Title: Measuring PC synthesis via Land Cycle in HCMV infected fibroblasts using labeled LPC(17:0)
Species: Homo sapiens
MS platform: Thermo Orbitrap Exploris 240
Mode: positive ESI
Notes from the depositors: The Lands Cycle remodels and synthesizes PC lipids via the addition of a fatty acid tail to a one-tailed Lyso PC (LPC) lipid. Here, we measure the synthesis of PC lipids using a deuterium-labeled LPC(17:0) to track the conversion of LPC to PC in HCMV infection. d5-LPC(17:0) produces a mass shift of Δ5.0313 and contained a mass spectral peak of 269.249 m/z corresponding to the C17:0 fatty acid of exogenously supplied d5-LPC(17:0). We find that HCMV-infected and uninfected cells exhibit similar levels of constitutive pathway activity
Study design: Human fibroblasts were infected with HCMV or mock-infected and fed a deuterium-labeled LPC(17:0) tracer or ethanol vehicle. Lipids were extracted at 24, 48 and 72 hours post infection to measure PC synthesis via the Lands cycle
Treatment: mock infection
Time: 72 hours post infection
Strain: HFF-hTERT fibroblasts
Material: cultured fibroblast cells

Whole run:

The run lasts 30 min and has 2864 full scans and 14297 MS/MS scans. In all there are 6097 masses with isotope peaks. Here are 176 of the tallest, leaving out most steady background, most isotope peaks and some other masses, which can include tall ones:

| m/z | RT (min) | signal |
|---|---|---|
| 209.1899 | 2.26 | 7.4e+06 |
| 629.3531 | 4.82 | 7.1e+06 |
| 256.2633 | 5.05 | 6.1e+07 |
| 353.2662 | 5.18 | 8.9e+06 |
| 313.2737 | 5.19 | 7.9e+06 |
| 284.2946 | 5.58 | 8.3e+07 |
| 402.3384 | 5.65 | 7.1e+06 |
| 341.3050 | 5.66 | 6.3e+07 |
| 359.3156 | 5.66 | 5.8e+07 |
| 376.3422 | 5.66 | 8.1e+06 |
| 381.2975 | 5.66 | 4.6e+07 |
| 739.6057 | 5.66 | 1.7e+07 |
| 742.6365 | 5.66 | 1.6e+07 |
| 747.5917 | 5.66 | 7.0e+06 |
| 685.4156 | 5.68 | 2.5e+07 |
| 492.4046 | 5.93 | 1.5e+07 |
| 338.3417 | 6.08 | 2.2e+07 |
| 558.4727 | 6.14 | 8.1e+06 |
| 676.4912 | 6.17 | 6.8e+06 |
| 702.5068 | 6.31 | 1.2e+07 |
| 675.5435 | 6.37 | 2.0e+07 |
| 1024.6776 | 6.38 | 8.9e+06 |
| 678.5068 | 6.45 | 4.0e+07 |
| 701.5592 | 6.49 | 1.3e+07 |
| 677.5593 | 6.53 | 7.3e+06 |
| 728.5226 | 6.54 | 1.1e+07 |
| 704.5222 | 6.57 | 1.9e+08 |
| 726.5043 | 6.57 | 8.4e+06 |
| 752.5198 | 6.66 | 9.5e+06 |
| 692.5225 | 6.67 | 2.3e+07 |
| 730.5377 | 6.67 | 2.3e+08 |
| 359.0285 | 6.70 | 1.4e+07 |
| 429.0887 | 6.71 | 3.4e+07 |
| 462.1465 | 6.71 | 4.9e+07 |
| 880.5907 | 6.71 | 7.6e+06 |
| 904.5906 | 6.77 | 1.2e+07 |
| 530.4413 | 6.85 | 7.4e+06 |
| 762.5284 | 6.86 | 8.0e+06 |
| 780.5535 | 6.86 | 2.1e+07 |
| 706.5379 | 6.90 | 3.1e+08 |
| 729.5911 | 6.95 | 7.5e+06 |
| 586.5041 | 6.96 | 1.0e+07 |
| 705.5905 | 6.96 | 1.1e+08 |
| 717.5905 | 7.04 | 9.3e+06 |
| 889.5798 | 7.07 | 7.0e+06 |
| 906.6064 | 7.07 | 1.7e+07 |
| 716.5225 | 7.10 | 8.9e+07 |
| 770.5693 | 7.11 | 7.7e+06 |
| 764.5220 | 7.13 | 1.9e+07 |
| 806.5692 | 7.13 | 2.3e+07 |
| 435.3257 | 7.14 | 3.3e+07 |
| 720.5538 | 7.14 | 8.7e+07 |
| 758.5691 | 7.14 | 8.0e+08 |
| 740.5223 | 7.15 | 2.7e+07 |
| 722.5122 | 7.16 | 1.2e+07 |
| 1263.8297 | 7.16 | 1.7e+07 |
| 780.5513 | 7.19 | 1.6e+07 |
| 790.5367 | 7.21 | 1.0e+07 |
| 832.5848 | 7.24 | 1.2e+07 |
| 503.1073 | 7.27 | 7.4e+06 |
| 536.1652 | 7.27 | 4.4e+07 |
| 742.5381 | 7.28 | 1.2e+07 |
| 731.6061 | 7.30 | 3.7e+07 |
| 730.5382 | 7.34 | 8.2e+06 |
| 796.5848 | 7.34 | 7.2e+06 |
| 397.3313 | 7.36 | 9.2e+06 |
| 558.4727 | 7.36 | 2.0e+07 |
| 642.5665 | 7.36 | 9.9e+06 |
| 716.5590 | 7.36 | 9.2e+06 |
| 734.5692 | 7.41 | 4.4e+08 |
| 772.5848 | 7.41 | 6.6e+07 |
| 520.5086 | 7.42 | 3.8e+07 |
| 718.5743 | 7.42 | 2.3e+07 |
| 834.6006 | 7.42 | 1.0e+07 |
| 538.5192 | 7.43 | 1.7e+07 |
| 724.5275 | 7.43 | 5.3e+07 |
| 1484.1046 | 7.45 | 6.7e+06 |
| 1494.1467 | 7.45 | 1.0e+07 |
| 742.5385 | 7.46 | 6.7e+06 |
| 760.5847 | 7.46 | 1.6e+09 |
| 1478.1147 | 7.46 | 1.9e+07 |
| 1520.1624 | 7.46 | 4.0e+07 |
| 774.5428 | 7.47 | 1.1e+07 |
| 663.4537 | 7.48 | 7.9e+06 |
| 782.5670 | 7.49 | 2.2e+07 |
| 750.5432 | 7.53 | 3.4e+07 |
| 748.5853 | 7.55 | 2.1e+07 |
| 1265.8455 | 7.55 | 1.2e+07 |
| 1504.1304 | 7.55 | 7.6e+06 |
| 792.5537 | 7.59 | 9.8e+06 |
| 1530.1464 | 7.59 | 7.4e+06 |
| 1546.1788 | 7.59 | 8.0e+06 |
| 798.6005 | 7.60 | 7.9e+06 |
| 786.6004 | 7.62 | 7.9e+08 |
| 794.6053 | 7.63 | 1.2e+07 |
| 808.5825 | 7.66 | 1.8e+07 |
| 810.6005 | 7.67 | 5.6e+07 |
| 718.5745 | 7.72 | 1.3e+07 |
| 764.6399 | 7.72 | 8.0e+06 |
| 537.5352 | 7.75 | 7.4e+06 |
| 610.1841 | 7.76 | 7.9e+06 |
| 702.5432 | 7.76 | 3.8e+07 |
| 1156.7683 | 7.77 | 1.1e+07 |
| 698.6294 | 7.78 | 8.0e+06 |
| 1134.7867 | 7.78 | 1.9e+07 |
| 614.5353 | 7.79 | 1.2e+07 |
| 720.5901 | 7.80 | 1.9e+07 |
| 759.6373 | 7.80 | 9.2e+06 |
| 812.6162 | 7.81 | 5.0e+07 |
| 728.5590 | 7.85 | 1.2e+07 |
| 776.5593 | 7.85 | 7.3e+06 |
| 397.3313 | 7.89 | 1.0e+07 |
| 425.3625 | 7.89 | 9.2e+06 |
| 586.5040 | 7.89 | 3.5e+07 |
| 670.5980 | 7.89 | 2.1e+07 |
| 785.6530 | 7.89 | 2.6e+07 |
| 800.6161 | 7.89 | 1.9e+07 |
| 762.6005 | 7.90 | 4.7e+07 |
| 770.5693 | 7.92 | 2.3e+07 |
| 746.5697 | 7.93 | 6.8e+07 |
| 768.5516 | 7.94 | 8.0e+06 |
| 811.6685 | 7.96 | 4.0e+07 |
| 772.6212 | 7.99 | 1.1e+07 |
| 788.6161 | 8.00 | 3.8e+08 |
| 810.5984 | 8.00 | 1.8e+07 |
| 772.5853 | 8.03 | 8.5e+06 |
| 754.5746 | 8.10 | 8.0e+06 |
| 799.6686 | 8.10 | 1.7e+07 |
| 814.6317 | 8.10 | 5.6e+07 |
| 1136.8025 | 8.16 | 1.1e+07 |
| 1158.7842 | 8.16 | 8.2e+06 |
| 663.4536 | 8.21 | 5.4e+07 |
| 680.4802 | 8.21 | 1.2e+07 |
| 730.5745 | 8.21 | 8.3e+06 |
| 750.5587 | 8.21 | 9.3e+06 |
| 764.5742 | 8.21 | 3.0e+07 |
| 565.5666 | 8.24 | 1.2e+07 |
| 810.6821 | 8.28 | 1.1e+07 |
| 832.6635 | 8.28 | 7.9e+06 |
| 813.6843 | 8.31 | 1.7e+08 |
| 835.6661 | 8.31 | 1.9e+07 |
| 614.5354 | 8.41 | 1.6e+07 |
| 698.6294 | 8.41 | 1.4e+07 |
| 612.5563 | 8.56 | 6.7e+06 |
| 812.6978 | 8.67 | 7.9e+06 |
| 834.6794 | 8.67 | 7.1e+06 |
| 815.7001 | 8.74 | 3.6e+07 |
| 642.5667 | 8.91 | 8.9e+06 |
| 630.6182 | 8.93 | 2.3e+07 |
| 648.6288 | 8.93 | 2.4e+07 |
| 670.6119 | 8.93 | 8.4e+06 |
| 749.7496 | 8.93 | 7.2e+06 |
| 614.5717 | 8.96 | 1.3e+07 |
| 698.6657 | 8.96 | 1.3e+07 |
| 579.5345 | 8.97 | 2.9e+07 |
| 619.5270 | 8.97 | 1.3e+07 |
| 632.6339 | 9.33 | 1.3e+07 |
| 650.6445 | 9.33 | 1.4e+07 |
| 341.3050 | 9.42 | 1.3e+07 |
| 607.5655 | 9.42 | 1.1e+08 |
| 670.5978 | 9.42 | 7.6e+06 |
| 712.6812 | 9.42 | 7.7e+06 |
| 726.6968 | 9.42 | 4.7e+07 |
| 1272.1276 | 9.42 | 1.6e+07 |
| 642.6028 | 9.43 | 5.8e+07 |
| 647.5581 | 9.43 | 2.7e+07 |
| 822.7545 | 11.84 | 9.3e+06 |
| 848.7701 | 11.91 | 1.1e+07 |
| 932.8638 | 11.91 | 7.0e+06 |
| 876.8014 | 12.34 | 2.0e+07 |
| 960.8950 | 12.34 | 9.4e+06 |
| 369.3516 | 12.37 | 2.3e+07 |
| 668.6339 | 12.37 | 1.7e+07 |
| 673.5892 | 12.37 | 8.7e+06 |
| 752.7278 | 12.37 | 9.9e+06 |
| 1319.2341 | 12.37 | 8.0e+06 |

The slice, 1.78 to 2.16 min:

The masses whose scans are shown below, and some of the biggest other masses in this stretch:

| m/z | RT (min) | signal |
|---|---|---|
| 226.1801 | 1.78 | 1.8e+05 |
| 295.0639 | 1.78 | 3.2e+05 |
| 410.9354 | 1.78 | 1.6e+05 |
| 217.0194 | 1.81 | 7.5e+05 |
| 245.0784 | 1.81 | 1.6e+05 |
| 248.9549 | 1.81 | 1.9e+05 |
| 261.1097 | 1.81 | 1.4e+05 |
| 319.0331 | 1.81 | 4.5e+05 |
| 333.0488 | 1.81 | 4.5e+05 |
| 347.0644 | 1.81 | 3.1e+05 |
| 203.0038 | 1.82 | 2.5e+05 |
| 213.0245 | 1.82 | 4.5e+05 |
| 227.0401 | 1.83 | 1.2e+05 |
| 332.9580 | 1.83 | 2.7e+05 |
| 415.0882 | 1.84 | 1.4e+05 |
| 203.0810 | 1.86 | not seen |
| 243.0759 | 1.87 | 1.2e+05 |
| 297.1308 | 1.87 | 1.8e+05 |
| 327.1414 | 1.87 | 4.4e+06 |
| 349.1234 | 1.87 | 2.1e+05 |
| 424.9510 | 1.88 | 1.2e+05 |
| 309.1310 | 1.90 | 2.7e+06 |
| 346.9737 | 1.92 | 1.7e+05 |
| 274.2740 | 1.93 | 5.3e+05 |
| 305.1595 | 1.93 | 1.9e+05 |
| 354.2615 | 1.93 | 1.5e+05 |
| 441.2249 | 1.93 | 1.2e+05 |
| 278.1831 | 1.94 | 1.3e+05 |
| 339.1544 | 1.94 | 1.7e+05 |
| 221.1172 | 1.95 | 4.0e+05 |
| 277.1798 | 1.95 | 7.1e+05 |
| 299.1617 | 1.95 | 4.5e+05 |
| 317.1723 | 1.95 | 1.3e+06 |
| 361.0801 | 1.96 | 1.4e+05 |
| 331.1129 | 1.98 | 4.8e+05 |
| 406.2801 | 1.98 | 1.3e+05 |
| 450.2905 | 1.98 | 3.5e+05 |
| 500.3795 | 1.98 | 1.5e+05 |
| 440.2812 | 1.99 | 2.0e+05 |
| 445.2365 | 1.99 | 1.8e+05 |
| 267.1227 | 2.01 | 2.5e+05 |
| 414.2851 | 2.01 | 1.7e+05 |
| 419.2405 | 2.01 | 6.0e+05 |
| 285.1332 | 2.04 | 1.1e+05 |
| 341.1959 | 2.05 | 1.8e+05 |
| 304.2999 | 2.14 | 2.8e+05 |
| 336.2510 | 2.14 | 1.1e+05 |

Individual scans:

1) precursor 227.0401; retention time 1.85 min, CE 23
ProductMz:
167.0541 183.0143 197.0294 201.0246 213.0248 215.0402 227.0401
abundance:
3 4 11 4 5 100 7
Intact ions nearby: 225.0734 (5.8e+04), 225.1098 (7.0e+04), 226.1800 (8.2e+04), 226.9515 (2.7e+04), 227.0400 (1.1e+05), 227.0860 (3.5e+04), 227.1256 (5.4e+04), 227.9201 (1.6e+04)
Formula candidates: C7H15O4S2+ 0.19; C10H12ClN2S+ 0.10. The spectrum may be mixed.

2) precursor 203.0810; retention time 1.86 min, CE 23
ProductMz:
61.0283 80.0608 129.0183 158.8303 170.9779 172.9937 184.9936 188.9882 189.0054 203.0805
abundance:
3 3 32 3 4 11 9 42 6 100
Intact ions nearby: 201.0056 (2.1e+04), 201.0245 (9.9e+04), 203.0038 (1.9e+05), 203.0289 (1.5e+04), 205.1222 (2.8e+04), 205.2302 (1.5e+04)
Unknown.

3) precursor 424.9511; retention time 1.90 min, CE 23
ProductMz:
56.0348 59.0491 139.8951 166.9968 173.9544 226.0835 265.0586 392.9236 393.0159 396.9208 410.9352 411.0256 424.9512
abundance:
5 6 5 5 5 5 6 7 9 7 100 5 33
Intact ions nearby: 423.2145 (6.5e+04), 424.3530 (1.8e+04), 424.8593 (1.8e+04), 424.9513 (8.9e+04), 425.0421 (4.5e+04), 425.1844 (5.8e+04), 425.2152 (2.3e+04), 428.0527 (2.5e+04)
Likely inorganic or metal-containing ion. Estimated probability 0.80. The spectrum may be mixed.

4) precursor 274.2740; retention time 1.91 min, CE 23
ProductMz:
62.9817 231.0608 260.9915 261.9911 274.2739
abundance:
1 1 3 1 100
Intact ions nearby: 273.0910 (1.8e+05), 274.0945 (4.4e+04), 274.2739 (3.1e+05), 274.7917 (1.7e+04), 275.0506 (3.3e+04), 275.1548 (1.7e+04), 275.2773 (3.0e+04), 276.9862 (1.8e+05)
Tentative composition C16H36NO2+. This scan alone may not settle the call.

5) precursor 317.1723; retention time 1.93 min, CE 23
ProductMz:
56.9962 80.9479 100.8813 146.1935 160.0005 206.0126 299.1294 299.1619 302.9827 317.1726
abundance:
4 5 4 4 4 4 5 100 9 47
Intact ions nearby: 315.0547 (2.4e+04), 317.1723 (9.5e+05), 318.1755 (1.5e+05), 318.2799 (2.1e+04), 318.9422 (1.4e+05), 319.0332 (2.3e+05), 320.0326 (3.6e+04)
The ion is C17H26NaO4+. This ion alone may not settle the call. Estimated probability 0.93.
Assigned peaks: 299.1619 C17H24NaO3+; 317.1726 precursor

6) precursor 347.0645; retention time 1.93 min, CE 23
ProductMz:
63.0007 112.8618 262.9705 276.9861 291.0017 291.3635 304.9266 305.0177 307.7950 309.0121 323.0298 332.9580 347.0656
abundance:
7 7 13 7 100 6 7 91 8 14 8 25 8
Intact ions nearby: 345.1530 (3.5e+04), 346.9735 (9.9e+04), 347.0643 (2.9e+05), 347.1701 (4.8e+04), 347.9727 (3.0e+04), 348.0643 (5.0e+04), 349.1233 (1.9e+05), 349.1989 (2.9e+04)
Losses from the precursor: C3H6 to 305.0177, C4H8 to 291.0017. Formula candidates: C18H20BrO2+ 0.21.

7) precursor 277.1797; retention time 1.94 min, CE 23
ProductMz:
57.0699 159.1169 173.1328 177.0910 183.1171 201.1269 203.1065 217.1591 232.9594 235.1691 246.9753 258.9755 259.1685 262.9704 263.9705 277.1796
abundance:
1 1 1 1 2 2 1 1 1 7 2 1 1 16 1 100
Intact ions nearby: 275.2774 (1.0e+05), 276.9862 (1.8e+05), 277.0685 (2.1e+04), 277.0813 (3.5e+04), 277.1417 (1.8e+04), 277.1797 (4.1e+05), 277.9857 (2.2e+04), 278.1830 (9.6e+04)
The ion is C17H25O3+. This scan alone may not settle the call.

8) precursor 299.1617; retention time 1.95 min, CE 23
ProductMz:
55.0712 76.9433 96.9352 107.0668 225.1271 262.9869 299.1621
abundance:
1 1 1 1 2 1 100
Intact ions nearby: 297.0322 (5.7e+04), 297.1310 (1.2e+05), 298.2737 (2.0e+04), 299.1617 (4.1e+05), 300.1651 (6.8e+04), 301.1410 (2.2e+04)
Comes out with scan 5, which has this ion among its fragments, so it may be a piece formed before the scan. From this scan alone: Tentative composition C17H24NaO3+. This ion alone may not settle the call.

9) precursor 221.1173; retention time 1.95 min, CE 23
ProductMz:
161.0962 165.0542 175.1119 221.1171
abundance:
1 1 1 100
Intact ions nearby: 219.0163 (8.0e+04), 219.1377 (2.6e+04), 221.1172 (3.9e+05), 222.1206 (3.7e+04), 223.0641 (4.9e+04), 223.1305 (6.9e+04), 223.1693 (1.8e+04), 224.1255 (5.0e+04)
The ion is C13H17O3+. Estimated probability 0.99.
Assigned peaks: 161.0962 C11H13O+; 165.0542 C9H9O3+; 175.1119 C12H15O+; 221.1171 precursor

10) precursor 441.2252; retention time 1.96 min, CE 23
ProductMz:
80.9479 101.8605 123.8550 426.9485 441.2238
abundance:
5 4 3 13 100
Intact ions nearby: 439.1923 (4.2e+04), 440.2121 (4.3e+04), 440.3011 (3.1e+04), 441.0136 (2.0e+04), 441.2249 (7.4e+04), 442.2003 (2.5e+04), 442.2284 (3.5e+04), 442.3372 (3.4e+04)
Tentative composition C24H34NaO6+. This scan alone may not settle the call.

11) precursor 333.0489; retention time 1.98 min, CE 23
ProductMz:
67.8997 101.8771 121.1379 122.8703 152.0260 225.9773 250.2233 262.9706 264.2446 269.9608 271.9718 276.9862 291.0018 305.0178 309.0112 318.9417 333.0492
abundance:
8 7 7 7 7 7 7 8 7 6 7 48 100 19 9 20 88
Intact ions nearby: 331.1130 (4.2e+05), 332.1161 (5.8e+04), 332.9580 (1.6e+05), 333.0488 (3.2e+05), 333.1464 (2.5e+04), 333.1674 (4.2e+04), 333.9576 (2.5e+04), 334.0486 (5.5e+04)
Losses from the precursor: C2H4 to 305.0178, C3H6 to 291.0018, C4H8 to 276.9862.

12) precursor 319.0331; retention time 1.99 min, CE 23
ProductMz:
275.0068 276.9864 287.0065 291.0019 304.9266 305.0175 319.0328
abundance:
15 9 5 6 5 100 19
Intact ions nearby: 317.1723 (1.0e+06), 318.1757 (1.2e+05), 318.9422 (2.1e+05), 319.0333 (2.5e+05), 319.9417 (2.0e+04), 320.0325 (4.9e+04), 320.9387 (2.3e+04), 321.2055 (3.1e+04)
Formula candidates: C8H15O11S+ 0.85; C16H16BrO2+ 0.10. If C8H15O11S+: assigned product ions: 305.0175 C7H13O11S+, 291.0019 C6H11O11S+, 287.0065 C7H11O10S+, 276.9864 C5H9O11S+, 275.0068 C6H11O10S+.

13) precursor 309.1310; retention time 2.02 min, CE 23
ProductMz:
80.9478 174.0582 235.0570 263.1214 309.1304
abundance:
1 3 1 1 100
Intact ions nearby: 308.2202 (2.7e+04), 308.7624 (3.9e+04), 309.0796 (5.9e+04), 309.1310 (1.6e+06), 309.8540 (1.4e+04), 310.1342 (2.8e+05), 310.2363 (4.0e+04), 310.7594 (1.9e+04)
Tentative composition C14H22NaO6+. This ion alone may not settle the call.

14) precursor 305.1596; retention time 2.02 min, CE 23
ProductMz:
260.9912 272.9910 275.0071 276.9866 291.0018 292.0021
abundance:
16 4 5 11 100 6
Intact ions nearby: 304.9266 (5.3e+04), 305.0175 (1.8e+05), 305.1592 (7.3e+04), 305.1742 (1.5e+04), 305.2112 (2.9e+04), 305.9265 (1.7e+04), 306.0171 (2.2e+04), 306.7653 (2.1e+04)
The ion is C14H25O7+. This ion alone may not settle the call. Much of the strong signal is not assigned to this ion. The spectrum may be mixed.

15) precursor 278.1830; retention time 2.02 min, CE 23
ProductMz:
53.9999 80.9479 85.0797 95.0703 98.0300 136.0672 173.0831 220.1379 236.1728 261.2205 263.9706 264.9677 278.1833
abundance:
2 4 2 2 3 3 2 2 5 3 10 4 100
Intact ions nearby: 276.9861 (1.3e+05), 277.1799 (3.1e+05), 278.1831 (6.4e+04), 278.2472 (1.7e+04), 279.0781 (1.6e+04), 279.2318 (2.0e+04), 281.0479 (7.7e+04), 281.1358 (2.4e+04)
Tentative composition C17H25O3+. The selected precursor is its M+1 isotope peak.

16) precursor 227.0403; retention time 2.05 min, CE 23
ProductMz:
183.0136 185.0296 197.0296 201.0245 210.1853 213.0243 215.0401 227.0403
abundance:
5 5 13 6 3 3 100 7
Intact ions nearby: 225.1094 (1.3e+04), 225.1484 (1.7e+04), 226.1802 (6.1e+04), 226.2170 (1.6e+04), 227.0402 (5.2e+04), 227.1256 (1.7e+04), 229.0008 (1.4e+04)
Formula candidates: C10H12ClN2S+ 0.53; C7H15O4S2+ 0.25. If right, neutral C10H11ClN2S, [M+H]+.

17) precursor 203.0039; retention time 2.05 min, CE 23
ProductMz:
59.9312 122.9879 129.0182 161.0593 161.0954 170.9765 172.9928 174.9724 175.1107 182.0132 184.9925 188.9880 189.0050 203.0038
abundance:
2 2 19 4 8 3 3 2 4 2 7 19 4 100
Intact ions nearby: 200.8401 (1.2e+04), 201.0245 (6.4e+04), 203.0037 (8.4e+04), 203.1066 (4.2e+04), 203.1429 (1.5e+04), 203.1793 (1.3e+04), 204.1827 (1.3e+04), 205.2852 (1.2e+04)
Losses from the precursor: H2O to 184.9925, C2H4 to 174.9724, CH2O to 172.9928, CH4O to 170.9765.

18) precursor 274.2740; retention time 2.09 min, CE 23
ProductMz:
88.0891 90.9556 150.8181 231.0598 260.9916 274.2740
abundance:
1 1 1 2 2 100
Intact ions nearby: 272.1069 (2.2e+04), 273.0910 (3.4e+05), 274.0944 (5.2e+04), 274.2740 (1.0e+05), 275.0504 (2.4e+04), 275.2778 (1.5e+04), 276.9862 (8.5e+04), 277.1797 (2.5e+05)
Tentative composition C16H36NO2+.

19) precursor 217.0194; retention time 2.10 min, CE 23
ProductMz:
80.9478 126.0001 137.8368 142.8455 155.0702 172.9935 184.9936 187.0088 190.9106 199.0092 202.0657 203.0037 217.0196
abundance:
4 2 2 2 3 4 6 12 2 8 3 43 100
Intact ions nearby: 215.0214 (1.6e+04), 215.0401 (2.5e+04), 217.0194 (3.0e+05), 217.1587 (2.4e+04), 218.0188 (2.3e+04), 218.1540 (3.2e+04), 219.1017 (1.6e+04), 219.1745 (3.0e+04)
Losses from the precursor: H2O to 199.0092, CH2O to 187.0088, CH4O to 184.9936. Formula candidates: C8H10ClN2OS+ 0.71; C7H10N2O2PS+ 0.15. If right, neutral C8H9ClN2OS, [M+H]+. If C8H10ClN2OS+: fragments: 203.0037 C7H8ClN2OS+, 199.0092 C8H8ClN2S+, 187.0088 C7H8ClN2S+, 184.9936 C7H6ClN2S+, 172.9935 C6H6ClN2S+, 126.0001 C5H4NOS+.

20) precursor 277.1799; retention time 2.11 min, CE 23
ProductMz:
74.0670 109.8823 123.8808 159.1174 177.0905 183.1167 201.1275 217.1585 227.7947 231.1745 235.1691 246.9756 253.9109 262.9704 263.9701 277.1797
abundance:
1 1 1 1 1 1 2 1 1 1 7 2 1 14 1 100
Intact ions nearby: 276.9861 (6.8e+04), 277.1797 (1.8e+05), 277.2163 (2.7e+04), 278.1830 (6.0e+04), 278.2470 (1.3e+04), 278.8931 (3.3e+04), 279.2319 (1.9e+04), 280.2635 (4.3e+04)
Tentative composition C17H25O3+. This scan alone may not settle the call.

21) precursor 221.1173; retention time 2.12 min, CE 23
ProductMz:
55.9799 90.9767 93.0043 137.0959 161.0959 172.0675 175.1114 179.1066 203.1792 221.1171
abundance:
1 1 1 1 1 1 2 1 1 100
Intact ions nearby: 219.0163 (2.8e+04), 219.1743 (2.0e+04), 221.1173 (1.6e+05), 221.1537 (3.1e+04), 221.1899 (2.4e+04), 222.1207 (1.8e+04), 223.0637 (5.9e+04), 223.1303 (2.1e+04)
Tentative composition C13H17O3+. Estimated probability 0.83.
Structure candidates for C13H16O3 [M+H]+, most likely first: 1,2-diethyl-4-oxatricyclo[5.2.1.02,6]dec-8-ene-3,5-dione, CCC12C=CC(C1)C1C(=O)OC(=O)C12CC (0.12); something else (0.88)
Assigned peaks: 137.0959 C9H13O+; 161.0959 C11H13O+; 175.1114 C12H15O+; 179.1066 C11H15O2+; 221.1171 precursor

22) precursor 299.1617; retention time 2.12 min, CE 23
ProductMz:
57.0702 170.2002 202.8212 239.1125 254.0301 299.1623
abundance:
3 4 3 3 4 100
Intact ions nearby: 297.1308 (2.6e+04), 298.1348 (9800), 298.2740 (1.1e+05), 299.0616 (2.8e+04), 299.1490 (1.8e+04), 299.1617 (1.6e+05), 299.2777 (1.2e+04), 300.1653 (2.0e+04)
Comes out with scan 5, whose fragments include this mass, so it may be a piece broken off in the ion source. From this scan alone: Tentative composition C17H24NaO3+. This ion alone may not settle the call.

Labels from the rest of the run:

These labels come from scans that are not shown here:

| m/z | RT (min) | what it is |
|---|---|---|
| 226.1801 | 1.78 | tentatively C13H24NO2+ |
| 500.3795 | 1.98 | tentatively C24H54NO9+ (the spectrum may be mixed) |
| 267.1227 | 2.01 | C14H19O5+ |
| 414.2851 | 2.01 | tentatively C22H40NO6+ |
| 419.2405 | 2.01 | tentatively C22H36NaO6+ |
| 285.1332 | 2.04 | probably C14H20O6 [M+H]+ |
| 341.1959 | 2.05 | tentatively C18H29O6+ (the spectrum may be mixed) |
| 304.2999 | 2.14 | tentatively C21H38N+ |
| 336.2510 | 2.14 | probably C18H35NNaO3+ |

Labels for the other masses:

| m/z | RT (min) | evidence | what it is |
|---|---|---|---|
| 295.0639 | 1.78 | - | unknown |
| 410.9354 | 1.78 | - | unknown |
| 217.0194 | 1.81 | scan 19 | unknown |
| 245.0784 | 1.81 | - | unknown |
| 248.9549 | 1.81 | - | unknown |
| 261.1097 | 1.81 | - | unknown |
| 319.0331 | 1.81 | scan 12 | unknown |
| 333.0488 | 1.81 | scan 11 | unknown |
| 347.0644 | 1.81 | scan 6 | unknown |
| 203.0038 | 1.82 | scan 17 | unknown |
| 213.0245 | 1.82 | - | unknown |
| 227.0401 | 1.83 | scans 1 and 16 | unknown |
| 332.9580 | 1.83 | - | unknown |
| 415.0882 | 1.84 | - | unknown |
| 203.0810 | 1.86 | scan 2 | unknown |
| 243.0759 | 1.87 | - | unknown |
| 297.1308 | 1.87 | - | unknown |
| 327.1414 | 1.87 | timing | probably [M+Na]+ of the molecule that gives 305.1595 (C14H24O7) |
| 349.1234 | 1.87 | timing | probably [M+2Na-H]+ of the molecule that gives 305.1595 (C14H24O7) |
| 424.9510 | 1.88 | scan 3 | probably an inorganic or metal-containing ion |
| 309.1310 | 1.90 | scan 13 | tentatively C14H22NaO6+ |
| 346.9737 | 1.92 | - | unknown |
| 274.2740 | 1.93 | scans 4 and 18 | tentatively C16H36NO2+ |
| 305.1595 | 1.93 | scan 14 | probably C14H25O7+ (the spectrum may be mixed), which with 327.1414 and 349.1234 fits [M+H]+ of C14H24O7 |
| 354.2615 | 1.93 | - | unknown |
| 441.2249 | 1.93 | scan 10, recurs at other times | tentatively C24H34NaO6+ (perhaps background, or a peak's tail) |
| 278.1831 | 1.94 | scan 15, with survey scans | probably an isotope peak of 277.1798 |
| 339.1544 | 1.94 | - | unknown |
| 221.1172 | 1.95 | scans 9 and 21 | C13H17O3+ |
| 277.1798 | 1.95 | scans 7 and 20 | probably C17H25O3+ |
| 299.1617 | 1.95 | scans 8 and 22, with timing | C17H24NaO3+, probably an in-source fragment of the molecule that gives 317.1723 (C17H26NaO4+) |
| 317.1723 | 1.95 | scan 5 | probably C17H26NaO4+ |
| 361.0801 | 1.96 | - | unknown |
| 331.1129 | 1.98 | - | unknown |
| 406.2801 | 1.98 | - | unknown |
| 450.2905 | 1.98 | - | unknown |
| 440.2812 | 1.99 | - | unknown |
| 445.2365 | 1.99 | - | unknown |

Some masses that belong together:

- At 1.93 min, 3 masses probably come from one molecule, C14H24O7: 305.1595 [M+H]+, 327.1414 [M+Na]+ and 349.1234 [M+2Na-H]+.